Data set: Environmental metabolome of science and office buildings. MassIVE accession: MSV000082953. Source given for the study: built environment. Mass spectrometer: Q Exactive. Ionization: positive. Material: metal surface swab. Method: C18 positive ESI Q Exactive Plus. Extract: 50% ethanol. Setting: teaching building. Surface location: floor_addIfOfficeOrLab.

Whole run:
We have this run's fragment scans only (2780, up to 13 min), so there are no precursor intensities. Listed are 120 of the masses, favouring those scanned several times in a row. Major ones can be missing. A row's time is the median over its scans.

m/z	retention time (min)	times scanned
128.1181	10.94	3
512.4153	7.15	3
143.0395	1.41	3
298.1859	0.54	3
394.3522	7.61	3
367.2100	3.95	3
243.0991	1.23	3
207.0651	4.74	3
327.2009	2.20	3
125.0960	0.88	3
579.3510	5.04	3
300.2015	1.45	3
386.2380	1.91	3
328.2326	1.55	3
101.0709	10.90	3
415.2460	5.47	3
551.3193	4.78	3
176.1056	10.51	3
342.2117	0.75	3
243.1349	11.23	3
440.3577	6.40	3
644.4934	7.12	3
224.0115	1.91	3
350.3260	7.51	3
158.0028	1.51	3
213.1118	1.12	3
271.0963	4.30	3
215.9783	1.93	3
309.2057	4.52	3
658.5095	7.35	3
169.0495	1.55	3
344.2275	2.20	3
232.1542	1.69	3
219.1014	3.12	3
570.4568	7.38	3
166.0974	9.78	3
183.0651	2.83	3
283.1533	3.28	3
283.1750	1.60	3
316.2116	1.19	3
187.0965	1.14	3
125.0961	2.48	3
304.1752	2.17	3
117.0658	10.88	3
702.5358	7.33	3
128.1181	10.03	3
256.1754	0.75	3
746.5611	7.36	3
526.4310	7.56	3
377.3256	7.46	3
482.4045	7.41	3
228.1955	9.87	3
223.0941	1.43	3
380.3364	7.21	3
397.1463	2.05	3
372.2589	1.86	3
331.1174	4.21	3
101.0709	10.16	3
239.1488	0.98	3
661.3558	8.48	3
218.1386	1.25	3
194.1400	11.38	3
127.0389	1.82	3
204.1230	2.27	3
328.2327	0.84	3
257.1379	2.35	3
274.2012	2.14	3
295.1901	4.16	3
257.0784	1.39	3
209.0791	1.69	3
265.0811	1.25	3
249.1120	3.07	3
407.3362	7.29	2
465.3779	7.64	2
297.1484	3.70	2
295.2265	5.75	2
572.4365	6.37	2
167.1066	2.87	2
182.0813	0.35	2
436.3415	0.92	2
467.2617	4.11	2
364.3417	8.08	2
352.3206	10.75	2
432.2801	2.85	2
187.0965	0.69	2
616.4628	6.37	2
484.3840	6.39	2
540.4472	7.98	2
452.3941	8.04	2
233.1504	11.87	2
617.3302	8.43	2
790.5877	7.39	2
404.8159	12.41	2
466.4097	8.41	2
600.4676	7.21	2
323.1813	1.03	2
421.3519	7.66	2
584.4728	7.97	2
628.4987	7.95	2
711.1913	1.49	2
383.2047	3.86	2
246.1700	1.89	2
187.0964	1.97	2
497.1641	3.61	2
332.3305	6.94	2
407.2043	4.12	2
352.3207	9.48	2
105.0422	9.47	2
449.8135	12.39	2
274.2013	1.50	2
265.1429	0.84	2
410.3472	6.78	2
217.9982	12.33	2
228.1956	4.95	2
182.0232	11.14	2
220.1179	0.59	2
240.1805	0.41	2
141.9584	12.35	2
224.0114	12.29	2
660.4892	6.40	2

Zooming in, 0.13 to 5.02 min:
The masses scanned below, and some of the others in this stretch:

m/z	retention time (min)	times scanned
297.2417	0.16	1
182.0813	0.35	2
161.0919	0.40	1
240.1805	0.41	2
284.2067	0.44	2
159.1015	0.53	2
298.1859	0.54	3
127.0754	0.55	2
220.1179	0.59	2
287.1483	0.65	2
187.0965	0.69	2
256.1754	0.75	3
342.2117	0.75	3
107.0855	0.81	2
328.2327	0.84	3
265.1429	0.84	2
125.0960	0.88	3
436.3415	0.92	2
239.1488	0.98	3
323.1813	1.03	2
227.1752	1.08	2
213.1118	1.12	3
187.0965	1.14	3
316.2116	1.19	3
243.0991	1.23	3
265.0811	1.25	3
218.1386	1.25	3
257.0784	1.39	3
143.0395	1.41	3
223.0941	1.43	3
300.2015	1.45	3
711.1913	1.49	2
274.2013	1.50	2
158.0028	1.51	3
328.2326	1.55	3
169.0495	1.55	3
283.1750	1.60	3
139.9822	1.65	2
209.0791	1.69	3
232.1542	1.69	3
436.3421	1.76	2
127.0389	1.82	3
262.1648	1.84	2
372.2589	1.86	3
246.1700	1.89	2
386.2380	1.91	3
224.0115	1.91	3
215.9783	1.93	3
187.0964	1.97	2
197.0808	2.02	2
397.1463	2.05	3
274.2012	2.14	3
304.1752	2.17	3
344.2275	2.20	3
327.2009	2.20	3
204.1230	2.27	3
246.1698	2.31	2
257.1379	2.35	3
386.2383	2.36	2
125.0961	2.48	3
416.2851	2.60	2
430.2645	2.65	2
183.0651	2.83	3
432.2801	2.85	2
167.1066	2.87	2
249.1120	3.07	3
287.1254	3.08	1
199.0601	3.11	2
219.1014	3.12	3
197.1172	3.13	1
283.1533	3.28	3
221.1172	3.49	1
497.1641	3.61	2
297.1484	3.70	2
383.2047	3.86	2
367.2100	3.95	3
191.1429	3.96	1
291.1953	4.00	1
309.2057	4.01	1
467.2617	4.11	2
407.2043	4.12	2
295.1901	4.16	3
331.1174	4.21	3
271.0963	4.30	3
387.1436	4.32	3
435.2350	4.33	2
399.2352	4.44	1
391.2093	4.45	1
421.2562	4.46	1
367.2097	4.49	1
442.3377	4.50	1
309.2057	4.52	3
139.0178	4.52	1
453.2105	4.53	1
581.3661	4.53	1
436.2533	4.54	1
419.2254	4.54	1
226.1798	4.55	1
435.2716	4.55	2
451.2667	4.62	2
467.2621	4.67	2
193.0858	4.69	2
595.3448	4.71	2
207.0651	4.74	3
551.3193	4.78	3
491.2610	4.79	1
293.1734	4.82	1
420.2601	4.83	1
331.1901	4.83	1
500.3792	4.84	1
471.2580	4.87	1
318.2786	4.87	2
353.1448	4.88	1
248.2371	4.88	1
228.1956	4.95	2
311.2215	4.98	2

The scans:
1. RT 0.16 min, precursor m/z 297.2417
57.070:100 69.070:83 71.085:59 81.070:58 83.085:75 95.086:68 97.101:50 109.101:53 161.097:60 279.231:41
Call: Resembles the [M+H]+ spectrum of FA 18:1 (m/z 283.2632); the precursor differs by +O -H2. Formula C18H32O3, [M+H]+. The formula is firmer than the structure.
Fragment ions: 57.070 C4H9+; 69.070 C5H9+; 71.085 C5H11+; 81.070 C6H9+; 83.085 C6H11+; 95.086 C7H11+; 97.101 C7H13+; 109.101 C8H13+; 161.097 C11H13O+; 279.231 C18H31O2+ (loss of H2O)

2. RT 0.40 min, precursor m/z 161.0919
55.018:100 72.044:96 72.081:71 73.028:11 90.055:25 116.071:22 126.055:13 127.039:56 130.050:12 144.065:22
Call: Likely formula C6H9NO3 ([M+NH4]+, ion C6H13N2O3+).
Possible structures for C6H9NO3 [M+NH4]+ (probability): 49% (3-amino-3-oxopropyl) prop-2-enoate, C=CC(=O)OCCC(N)=O; 9% (1-amino-1-oxopropan-2-yl) prop-2-enoate, C=CC(=O)OC(C)C(N)=O; 42% none of these
Fragment ions: 55.018 C3H3O+; 72.044 C3H6NO+ (loss of C3H7NO2); 72.081 C4H10N+ (loss of C2H3NO3); 73.028 C3H5O2+ (loss of C3H8N2O); 90.055 C3H8NO2+ (loss of C3H5NO); 116.071 C5H10NO2+ (loss of CH3NO); 126.055 C6H8NO2+ (loss of H2O + NH3); 130.050 C5H8NO3+ (loss of CH5N); 144.065 C6H10NO3+ (loss of NH3)

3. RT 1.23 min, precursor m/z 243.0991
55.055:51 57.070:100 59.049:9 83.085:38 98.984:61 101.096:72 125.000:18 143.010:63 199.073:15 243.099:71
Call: Composition C8H20O6P+; not identified further. Likely class: Organic phosphoric acids and derivatives.
Fragment ions: 55.055 C4H7+; 57.070 C4H9+; 59.049 C3H7O+; 83.085 C6H11+; 98.984 H4O4P+; 101.096 C6H13O+; 125.000 C2H6O4P+; 143.010 C2H8O5P+; 199.073 C6H16O5P+ (loss of C2H4O); 243.099 C8H20O6P+ precursor

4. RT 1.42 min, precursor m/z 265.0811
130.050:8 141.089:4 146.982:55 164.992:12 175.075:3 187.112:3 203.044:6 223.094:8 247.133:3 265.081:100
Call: [M+Na]+ of C8H19O6P; a weak lead is 2-butoxyethyl 2-hydroxyethyl hydrogen phosphate, CCCCOCCOP(=O)(O)OCCO or something close to it.
Possible structures for C8H19O6P [M+Na]+ (probability): 42% 2-butoxyethyl 2-hydroxyethyl hydrogen phosphate, CCCCOCCOP(=O)(O)OCCO; 58% none of these
Fragment ions: 141.089 C6H14NaO2+; 146.982 C2H5NaO4P+; 164.992 C2H7NaO5P+; 203.044 C6H13NaO4P+ (loss of C2H6O2); 265.081 C8H19NaO6P+ precursor

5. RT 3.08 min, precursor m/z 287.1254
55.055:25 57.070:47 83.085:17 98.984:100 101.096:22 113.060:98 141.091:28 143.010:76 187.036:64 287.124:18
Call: Composition C15H20NaO4+; not identified further. This ion alone may not settle the call.
Fragment ions: 55.055 C4H7+; 57.070 C4H9+; 83.085 C6H11+; 101.096 C6H13O+; 113.060 C6H9O2+; 141.091 C8H13O2+; 143.010 C7H4NaO2+; 187.036 C9H8NaO3+; 287.124 C15H20NaO4+ precursor

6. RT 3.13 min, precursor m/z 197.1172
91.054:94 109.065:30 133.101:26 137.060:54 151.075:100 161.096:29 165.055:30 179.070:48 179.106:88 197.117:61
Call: Composition C11H17O3+; not identified further.
Fragment ions: 91.054 C7H7+; 109.065 C7H9O+ (loss of C4H8O2); 133.101 C10H13+ (loss of CH2O2 + H2O); 137.060 C8H9O2+ (loss of C3H8O); 151.075 C9H11O2+ (loss of C2H6O); 161.096 C11H13O+ (loss of 2 H2O); 179.106 C11H15O2+ (loss of H2O); 197.117 C11H17O3+ precursor

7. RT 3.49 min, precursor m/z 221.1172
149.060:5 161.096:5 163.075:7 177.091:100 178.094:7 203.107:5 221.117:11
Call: Composition C13H17O3+; not identified further.
Fragment ions: 149.060 C9H9O2+ (loss of C4H8O); 161.096 C11H13O+ (loss of C2H4O2); 163.075 C10H11O2+ (loss of C3H6O); 177.091 C11H13O2+ (loss of C2H4O); 203.107 C13H15O2+ (loss of H2O); 221.117 C13H17O3+ precursor

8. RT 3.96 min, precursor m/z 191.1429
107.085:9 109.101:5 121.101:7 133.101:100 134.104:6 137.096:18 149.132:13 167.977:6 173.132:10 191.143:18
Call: Composition C13H19O+; not identified further.
Fragment ions: 107.085 C8H11+ (loss of C5H8O); 109.101 C8H13+ (loss of C5H6O); 121.101 C9H13+ (loss of C4H6O); 133.101 C10H13+ (loss of C3H6O); 137.096 C9H13O+ (loss of C4H6); 149.132 C11H17+ (loss of C2H2O); 173.132 C13H17+ (loss of H2O); 191.143 C13H19O+ precursor

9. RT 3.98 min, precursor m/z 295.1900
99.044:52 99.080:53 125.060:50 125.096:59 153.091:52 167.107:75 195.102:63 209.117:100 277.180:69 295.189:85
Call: Likely formula C17H26O4 ([M+H]+, ion C17H27O4+).
Fragment ions: 99.044 C5H7O2+; 99.080 C6H11O+; 125.060 C7H9O2+; 125.096 C8H13O+; 153.091 C9H13O2+; 167.107 C10H15O2+; 195.102 C11H15O3+; 209.117 C12H17O3+ (loss of C5H10O); 277.180 C17H25O3+ (loss of H2O); 295.189 C17H27O4+ precursor

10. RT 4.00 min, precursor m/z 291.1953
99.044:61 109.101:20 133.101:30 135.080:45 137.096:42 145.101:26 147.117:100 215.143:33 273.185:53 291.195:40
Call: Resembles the [M+H]+ spectrum of androstanedione (CC12CCC3C(CCC4CC(=O)CCC43C)C1CCC2=O, m/z 289.2162); the precursor differs by +O -CH2. Ion C18H27O3+, neutral C18H26O3. The formula is firmer than the structure.
Fragment ions: 99.044 C5H7O2+; 109.101 C8H13+; 133.101 C10H13+; 135.080 C9H11O+; 137.096 C9H13O+; 145.101 C11H13+; 147.117 C11H15+; 215.143 C15H19O+ (loss of C3H8O2); 273.185 C18H25O2+ (loss of H2O); 291.195 C18H27O3+ precursor

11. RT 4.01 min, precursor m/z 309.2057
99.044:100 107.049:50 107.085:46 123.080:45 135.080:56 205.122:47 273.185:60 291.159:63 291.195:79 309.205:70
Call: Composition C18H29O4+; not identified further.
Fragment ions: 99.044 C5H7O2+; 107.049 C7H7O+; 107.085 C8H11+; 123.080 C8H11O+; 135.080 C9H11O+; 205.122 C13H17O2+; 273.185 C18H25O2+ (loss of 2 H2O); 291.195 C18H27O3+ (loss of H2O); 309.205 C18H29O4+ precursor

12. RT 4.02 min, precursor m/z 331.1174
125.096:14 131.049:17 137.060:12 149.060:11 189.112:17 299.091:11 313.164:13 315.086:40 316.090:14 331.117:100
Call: Composition C18H19O6+; not identified further.
Fragment ions: 125.096 C8H13O+; 131.049 C9H7O+; 137.060 C8H9O2+; 149.060 C9H9O2+; 299.091 C17H15O5+ (loss of CH4O); 315.086 C17H15O6+ (loss of CH4); 331.117 C18H19O6+ precursor

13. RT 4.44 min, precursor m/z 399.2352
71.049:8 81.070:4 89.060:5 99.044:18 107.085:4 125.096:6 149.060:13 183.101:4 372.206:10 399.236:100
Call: Likely formula C19H36O7 ([M+Na]+, ion C19H36NaO7+). A better scan would help confirm this.
Fragment ions: 71.049 C4H7O+; 81.070 C6H9+; 89.060 C4H9O2+; 99.044 C5H7O2+; 107.085 C8H11+; 125.096 C8H13O+; 149.060 C9H9O2+; 183.101 C10H15O3+; 399.236 C19H36NaO7+ precursor

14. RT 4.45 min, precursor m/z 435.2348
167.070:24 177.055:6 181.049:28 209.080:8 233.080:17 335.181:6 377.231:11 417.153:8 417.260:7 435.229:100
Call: Ranked ion formulas (unconfirmed): C22H36NaO7+ 0.17. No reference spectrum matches.

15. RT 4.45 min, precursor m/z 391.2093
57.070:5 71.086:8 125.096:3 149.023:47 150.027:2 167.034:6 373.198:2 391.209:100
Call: Tentative composition C20H32NaO6+.
Fragment ions: 57.070 C4H9+; 71.086 C5H11+; 125.096 C8H13O+; 149.023 C8H5O3+; 167.034 C8H7O4+; 373.198 C20H30NaO5+ (loss of H2O); 391.209 C20H32NaO6+ precursor

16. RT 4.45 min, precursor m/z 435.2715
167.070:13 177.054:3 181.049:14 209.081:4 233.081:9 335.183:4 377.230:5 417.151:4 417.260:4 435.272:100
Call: Ranked ion formulas (unconfirmed): C23H40NaO6+ 0.31. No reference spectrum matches.

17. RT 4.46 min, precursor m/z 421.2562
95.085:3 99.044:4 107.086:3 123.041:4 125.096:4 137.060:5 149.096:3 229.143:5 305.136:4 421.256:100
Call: Tentative composition C22H38NaO6+.
Fragment ions: 95.085 C7H11+; 99.044 C5H7O2+; 107.086 C8H11+; 123.041 C5H8NaO2+; 125.096 C8H13O+; 137.060 C8H9O2+; 149.096 C10H13O+; 229.143 C12H21O4+; 305.136 C15H22NaO5+; 421.256 C22H38NaO6+ precursor

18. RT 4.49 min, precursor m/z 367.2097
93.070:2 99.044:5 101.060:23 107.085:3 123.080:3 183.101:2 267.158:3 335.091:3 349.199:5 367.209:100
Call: Tentative composition C18H32NaO6+. A better scan would help confirm this.
Fragment ions: 93.070 C7H9+; 99.044 C5H7O2+; 101.060 C5H9O2+; 107.085 C8H11+; 123.080 C8H11O+; 183.101 C10H15O3+; 349.199 C18H30NaO5+ (loss of H2O); 367.209 C18H32NaO6+ precursor

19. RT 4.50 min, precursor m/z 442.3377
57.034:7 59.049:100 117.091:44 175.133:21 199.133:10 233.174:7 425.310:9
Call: [M+NH4]+ of C21H44O8, probably PPG (7), CC(O)COC(C)COC(C)COC(C)COC(C)COC(C)COC(C)CO. Likely class: Organooxygen compounds.
Possible structures for C21H44O8 [M+NH4]+ (probability): 70% PPG (7), CC(O)COC(C)COC(C)COC(C)COC(C)COC(C)COC(C)CO; 5% CC(O)COCC(C)OCC(C)OCC(C)OCC(C)OCC(C)OCC(C)O; 25% none of these
Fragment ions: 57.034 C3H5O+; 59.049 C3H7O+; 117.091 C6H13O2+; 175.133 C9H19O3+; 199.133 C11H19O3+; 233.174 C12H25O4+; 425.310 C21H45O8+ (loss of NH3)

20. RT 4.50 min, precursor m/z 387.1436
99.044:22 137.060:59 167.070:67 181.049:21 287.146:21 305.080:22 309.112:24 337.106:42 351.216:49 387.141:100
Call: Low-mass fragments fit 137.060 C8H9O2+, 99.044 C5H7O2+. Formula: undetermined. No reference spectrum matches.

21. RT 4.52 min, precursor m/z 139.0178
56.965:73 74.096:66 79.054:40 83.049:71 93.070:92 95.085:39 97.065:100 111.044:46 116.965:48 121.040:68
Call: Formula: undetermined. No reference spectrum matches.

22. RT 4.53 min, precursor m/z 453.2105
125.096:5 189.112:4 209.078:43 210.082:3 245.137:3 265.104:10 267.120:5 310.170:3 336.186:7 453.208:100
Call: Tentative composition C21H34NaO9+.
Fragment ions: 125.096 C8H13O+; 189.112 C9H17O4+; 209.078 C9H14NaO4+; 245.137 C12H21O5+; 265.104 C12H18NaO5+; 267.120 C12H20NaO5+; 453.208 C21H34NaO9+ precursor

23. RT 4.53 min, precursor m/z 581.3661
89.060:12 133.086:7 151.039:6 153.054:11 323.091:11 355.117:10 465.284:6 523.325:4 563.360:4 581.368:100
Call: Low-mass fragments fit 153.054 C8H9O3+, 133.086 C6H13O3+, 89.060 C4H9O2+. Often a marker: 133.086 (polyethylene glycol unit), 89.060 (polyethylene glycol unit); isomers are possible. Formula: undetermined. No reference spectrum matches.

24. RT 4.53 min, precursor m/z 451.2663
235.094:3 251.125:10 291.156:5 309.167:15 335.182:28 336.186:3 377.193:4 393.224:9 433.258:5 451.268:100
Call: Tentative composition C23H40NaO7+. A better scan would help confirm this.
Fragment ions: 235.094 C11H16NaO4+; 251.125 C12H20NaO4+; 291.156 C15H24NaO4+; 309.167 C15H26NaO5+; 335.182 C17H28NaO5+; 377.193 C19H30NaO6+ (loss of C4H10O); 393.224 C20H34NaO6+ (loss of C3H6O); 451.268 C23H40NaO7+ precursor

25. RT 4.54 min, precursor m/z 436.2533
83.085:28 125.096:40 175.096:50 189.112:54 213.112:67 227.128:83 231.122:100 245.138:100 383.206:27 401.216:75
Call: Tentative composition C20H38NO9+.
Fragment ions: 83.085 C6H11+; 125.096 C8H13O+; 175.096 C8H15O4+; 189.112 C9H17O4+; 213.112 C11H17O4+; 227.128 C12H19O4+; 231.122 C11H19O5+; 245.138 C12H21O5+; 383.206 C20H31O7+ (loss of 2 H2O + NH3); 401.216 C20H33O8+ (loss of H2O + NH3)

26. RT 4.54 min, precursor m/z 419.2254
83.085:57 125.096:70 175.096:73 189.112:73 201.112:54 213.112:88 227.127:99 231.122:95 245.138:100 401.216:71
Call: Tentative composition C20H35O9+.
Fragment ions: 83.085 C6H11+; 125.096 C8H13O+; 175.096 C8H15O4+; 189.112 C9H17O4+; 201.112 C10H17O4+; 213.112 C11H17O4+; 227.127 C12H19O4+; 231.122 C11H19O5+; 245.138 C12H21O5+; 401.216 C20H33O8+ (loss of H2O)

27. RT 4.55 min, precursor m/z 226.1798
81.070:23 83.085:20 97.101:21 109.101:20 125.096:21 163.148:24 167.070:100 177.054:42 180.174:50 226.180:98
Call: Tentative composition C13H24NO2+.
Fragment ions: 81.070 C6H9+; 83.085 C6H11+; 97.101 C7H13+; 109.101 C8H13+; 125.096 C8H13O+; 163.148 C12H19+ (loss of CH5NO2); 180.174 C12H22N+ (loss of CH2O2); 226.180 C13H24NO2+ precursor

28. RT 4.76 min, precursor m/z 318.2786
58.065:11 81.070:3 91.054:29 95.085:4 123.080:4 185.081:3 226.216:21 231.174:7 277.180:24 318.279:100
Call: Likely formula C21H36NO ([M]+, ion C21H36NO+).
Possible structures for C21H36NO [M]+ (probability): 18% CC(=O)CCCCCCCCCC[N+](C)(C)Cc1ccccc1 (in silico); 82% none of these
Fragment ions: 58.065 C3H8N+; 81.070 C6H9+; 91.054 C7H7+; 95.085 C7H11+; 123.080 C8H11O+; 226.216 C14H28NO+ (loss of C7H8); 231.174 C16H23O+ (loss of C5H13N); 318.279 C21H36NO+ precursor

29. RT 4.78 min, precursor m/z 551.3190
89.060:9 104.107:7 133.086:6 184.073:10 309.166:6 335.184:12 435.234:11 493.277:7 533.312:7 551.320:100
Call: Low-mass fragments fit 133.086 C6H13O3+, 104.107 C5H14NO+, 89.060 C4H9O2+. Often a marker: 133.086 (polyethylene glycol unit), 104.107 (choline), 89.060 (polyethylene glycol unit); isomers are possible. Formula: undetermined. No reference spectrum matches.

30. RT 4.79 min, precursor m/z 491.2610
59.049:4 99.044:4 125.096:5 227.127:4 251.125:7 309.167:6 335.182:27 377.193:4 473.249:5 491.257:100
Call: Low-mass fragments fit 125.096 C8H13O+, 99.044 C5H7O2+, 59.049 C3H7O+. Formula: undetermined. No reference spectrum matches.

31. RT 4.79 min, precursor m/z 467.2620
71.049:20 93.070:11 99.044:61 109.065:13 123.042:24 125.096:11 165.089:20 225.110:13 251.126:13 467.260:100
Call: Low-mass fragments fit 125.096 C8H13O+, 109.065 C7H9O+, 99.044 C5H7O2+, 93.070 C7H9+, 71.049 C4H7O+. Ranked ion formulas (unconfirmed): C23H40NaO8+ 0.14; C24H36N4NaO4+ 0.10. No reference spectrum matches.

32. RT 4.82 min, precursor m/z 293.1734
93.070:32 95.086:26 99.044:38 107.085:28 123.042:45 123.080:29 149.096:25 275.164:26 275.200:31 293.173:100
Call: Tentative composition C17H25O4+. A better scan would help confirm this.
Fragment ions: 93.070 C7H9+; 95.086 C7H11+; 99.044 C5H7O2+; 107.085 C8H11+; 123.080 C8H11O+; 149.096 C10H13O+; 275.164 C17H23O3+ (loss of H2O); 293.173 C17H25O4+ precursor

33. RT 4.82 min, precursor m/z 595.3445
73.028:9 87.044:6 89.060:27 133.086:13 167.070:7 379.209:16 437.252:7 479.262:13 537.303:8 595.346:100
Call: Likely formula C30H52O10 ([M+Na]+, ion C30H52NaO10+). A better scan would help confirm this.
Fragment ions: 73.028 C3H5O2+; 87.044 C4H7O2+; 89.060 C4H9O2+; 133.086 C6H13O3+; 167.070 C9H11O3+; 379.209 C19H32NaO6+; 437.252 C24H37O7+; 479.262 C24H40NaO8+; 537.303 C27H46NaO9+ (loss of C3H6O); 595.346 C30H52NaO10+ precursor

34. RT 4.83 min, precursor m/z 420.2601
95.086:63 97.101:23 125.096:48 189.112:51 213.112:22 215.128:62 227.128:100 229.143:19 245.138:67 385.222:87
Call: Tentative composition C20H38NO8+.
Fragment ions: 95.086 C7H11+; 97.101 C7H13+; 125.096 C8H13O+; 189.112 C9H17O4+; 213.112 C11H17O4+; 215.128 C11H19O4+; 227.128 C12H19O4+; 229.143 C12H21O4+; 245.138 C12H21O5+; 385.222 C20H33O7+ (loss of H2O + NH3)

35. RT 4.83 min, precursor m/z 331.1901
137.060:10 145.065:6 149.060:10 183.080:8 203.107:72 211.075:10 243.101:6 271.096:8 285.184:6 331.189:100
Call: Composition C20H27O4+; not identified further.
Fragment ions: 137.060 C8H9O2+; 145.065 C10H9O+; 149.060 C9H9O2+; 183.080 C13H11O+; 203.107 C13H15O2+; 243.101 C15H15O3+ (loss of C5H12O); 285.184 C19H25O2+ (loss of CH2O2); 331.189 C20H27O4+ precursor

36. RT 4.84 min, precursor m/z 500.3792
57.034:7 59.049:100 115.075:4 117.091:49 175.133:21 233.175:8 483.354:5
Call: [M+NH4]+ of C24H50O9, probably PPG (8), CC(O)COC(C)COC(C)COC(C)COC(C)COC(C)COC(C)COC(C)CO.
Possible structures for C24H50O9 [M+NH4]+ (probability): 71% PPG (8), CC(O)COC(C)COC(C)COC(C)COC(C)COC(C)COC(C)COC(C)CO; 6% CC(O)COC(C)COC(C)COC(C)COCC(C)OCC(C)OCC(C)OCC(C)O; 23% none of these
Fragment ions: 57.034 C3H5O+; 59.049 C3H7O+; 115.075 C6H11O2+; 117.091 C6H13O2+; 175.133 C9H19O3+; 233.175 C12H25O4+

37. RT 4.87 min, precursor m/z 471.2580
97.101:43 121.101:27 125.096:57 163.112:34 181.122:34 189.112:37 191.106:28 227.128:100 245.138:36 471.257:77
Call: Likely formula C24H38O9 ([M+H]+, ion C24H39O9+).
Fragment ions: 97.101 C7H13+; 121.101 C9H13+; 125.096 C8H13O+; 163.112 C11H15O+; 181.122 C11H17O2+; 189.112 C9H17O4+; 191.106 C12H15O2+; 227.128 C12H19O4+; 245.138 C12H21O5+; 471.257 C24H39O9+ precursor

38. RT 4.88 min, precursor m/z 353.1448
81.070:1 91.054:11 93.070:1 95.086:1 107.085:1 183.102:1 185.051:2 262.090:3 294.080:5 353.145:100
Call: Composition C25H22P+; not identified further.

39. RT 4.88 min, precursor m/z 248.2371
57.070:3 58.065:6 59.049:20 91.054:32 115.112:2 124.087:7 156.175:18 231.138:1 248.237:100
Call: [M]+ of C17H30N, probably Benzyl-dimethyl-octylammonium, CCCCCCCC[N+](C)(C)Cc1ccccc1.
Possible structures for C17H30N [M]+ (probability): 77% Benzyl-dimethyl-octylammonium, CCCCCCCC[N+](C)(C)Cc1ccccc1; 23% none of these
Fragment ions: 57.070 C4H9+ (*CCCC); 58.065 C3H8N+ dimethyliminium; 91.054 C7H7+ benzyl/tropylium; 156.175 C10H22N+ (loss of C7H8); 248.237 C17H30N+ precursor

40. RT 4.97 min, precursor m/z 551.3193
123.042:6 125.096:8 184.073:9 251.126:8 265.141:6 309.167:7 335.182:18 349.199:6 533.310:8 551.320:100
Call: Precursor loses H2O to 533.310. Low-mass fragments fit 125.096 C8H13O+. Formula: undetermined. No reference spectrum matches.

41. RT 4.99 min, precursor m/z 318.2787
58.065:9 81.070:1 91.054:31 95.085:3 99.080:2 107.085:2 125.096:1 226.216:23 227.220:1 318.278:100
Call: Likely formula C21H36NO ([M]+, ion C21H36NO+). Likely class: Benzene and substituted derivatives.
Possible structures for C21H36NO [M]+ (probability): 23% CC(=O)CCCCCCCCCC[N+](C)(C)Cc1ccccc1 (in silico); 77% none of these
Fragment ions: 58.065 C3H8N+; 81.070 C6H9+; 91.054 C7H7+; 95.085 C7H11+; 99.080 C6H11O+; 107.085 C8H11+; 125.096 C8H13O+; 226.216 C14H28NO+ (loss of C7H8); 318.278 C21H36NO+ precursor

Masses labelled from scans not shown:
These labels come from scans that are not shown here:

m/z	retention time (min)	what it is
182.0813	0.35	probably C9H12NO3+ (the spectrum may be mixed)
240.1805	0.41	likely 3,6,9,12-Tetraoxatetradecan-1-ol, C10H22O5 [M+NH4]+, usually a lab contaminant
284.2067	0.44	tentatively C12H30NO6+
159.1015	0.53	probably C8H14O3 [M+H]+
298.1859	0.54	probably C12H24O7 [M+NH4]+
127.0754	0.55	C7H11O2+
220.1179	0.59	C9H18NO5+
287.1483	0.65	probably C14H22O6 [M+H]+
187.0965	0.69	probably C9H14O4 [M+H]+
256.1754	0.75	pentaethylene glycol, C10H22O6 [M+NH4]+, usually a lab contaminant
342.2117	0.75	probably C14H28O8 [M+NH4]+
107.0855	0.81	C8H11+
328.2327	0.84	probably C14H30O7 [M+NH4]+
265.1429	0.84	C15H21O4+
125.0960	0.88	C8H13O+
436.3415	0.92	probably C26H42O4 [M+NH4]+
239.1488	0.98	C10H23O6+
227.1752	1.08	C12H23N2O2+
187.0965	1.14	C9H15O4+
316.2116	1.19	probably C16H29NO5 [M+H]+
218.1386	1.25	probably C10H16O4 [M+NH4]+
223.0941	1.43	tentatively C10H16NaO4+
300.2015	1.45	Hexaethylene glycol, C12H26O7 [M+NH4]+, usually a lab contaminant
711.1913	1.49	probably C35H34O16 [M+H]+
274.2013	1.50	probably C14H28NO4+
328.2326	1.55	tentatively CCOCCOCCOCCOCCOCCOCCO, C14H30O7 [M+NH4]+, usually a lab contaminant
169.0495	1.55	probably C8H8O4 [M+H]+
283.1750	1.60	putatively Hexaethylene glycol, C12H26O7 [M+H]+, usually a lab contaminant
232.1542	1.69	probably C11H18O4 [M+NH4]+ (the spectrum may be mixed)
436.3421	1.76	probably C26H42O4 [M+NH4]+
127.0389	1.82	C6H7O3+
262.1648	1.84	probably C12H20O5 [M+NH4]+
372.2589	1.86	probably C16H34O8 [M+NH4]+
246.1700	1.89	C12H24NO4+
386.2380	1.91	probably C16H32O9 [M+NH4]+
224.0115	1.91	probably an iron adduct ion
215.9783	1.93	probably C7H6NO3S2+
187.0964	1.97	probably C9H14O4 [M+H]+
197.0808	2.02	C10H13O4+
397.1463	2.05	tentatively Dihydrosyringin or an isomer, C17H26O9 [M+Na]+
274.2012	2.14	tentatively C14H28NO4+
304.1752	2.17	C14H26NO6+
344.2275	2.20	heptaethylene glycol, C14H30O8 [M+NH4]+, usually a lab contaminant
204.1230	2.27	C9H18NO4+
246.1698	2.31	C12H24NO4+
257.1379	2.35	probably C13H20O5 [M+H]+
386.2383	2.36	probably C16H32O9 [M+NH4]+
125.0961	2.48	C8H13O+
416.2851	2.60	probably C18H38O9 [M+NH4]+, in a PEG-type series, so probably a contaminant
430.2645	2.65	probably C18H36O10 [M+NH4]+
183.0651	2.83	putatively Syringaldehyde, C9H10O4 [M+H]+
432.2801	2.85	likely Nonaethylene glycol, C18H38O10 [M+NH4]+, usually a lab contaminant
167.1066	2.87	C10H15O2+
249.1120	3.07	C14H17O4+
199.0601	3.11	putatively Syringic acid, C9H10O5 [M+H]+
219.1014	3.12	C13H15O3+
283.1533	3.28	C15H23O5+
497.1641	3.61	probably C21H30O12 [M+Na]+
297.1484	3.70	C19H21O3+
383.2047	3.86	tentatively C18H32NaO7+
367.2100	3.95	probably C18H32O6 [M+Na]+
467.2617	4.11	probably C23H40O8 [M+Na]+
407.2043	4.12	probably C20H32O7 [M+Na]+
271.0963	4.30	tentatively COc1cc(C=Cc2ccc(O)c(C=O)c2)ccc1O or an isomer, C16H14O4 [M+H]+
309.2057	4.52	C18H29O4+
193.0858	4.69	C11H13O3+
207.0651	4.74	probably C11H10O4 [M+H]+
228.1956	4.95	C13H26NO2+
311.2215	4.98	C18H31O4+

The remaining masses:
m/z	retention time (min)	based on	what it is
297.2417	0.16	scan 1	probably C18H32O3 [M+H]+
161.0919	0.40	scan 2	probably C6H9NO3 [M+NH4]+
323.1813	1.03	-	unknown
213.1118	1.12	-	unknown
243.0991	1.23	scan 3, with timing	probably [M+H]+ of the molecule that gives 265.0811 (C8H19O6P), usually a lab contaminant
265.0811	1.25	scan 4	tentatively 2-butoxyethyl 2-hydroxyethyl hydrogen phosphate or an isomer, C8H19O6P [M+Na]+, usually a lab contaminant
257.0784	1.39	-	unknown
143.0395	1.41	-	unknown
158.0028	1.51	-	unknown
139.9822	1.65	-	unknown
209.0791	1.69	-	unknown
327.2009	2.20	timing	probably [M+H]+ of the molecule that gives 344.2275 (heptaethylene glycol), usually a lab contaminant
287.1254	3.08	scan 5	probably C15H20NaO4+
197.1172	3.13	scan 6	C11H17O3+
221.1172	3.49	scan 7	C13H17O3+
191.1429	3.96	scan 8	C13H19O+
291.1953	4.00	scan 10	probably C18H26O3 [M+H]+
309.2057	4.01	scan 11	C18H29O4+
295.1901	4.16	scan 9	probably C17H26O4 [M+H]+
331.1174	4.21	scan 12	C18H19O6+
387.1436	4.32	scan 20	unknown
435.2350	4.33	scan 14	unknown
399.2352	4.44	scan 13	probably C19H36O7 [M+Na]+
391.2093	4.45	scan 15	tentatively C20H32NaO6+
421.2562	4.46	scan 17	tentatively C22H38NaO6+
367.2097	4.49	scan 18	tentatively C18H32NaO6+
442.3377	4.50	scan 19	likely PPG (7), C21H44O8 [M+NH4]+, usually a lab contaminant
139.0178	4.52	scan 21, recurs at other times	unknown (perhaps background, or a peak's tail)
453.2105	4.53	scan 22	tentatively C21H34NaO9+
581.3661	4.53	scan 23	unknown
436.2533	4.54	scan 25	tentatively C20H38NO9+
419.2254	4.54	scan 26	tentatively C20H35O9+
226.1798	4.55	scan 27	tentatively C13H24NO2+
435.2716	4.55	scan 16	unknown
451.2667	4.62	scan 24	tentatively C23H40NaO7+
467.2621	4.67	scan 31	unknown
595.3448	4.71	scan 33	probably C30H52O10 [M+Na]+
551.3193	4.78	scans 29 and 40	unknown
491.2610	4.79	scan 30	unknown
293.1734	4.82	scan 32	tentatively C17H25O4+
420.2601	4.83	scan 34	tentatively C20H38NO8+
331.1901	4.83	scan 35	C20H27O4+
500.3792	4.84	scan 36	likely PPG (8), C24H50O9 [M+NH4]+, usually a lab contaminant
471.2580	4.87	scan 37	probably C24H38O9 [M+H]+
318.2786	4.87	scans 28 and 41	probably C21H36NO [M]+
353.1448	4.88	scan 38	probably C25H22P+
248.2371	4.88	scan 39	likely Benzyl-dimethyl-octylammonium, C17H30N [M]+, usually a lab contaminant

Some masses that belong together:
- At 1.25 min, 2 masses probably come from one molecule, tentatively 2-butoxyethyl 2-hydroxyethyl hydrogen phosphate or an isomer (C8H19O6P), usually a lab contaminant: 265.0811 [M+Na]+ and 243.0991 [M+H]+.
- At 2.20 min, 2 masses probably come from one molecule, heptaethylene glycol (C14H30O8), usually a lab contaminant: 344.2275 [M+NH4]+ and 327.2009 [M+H]+.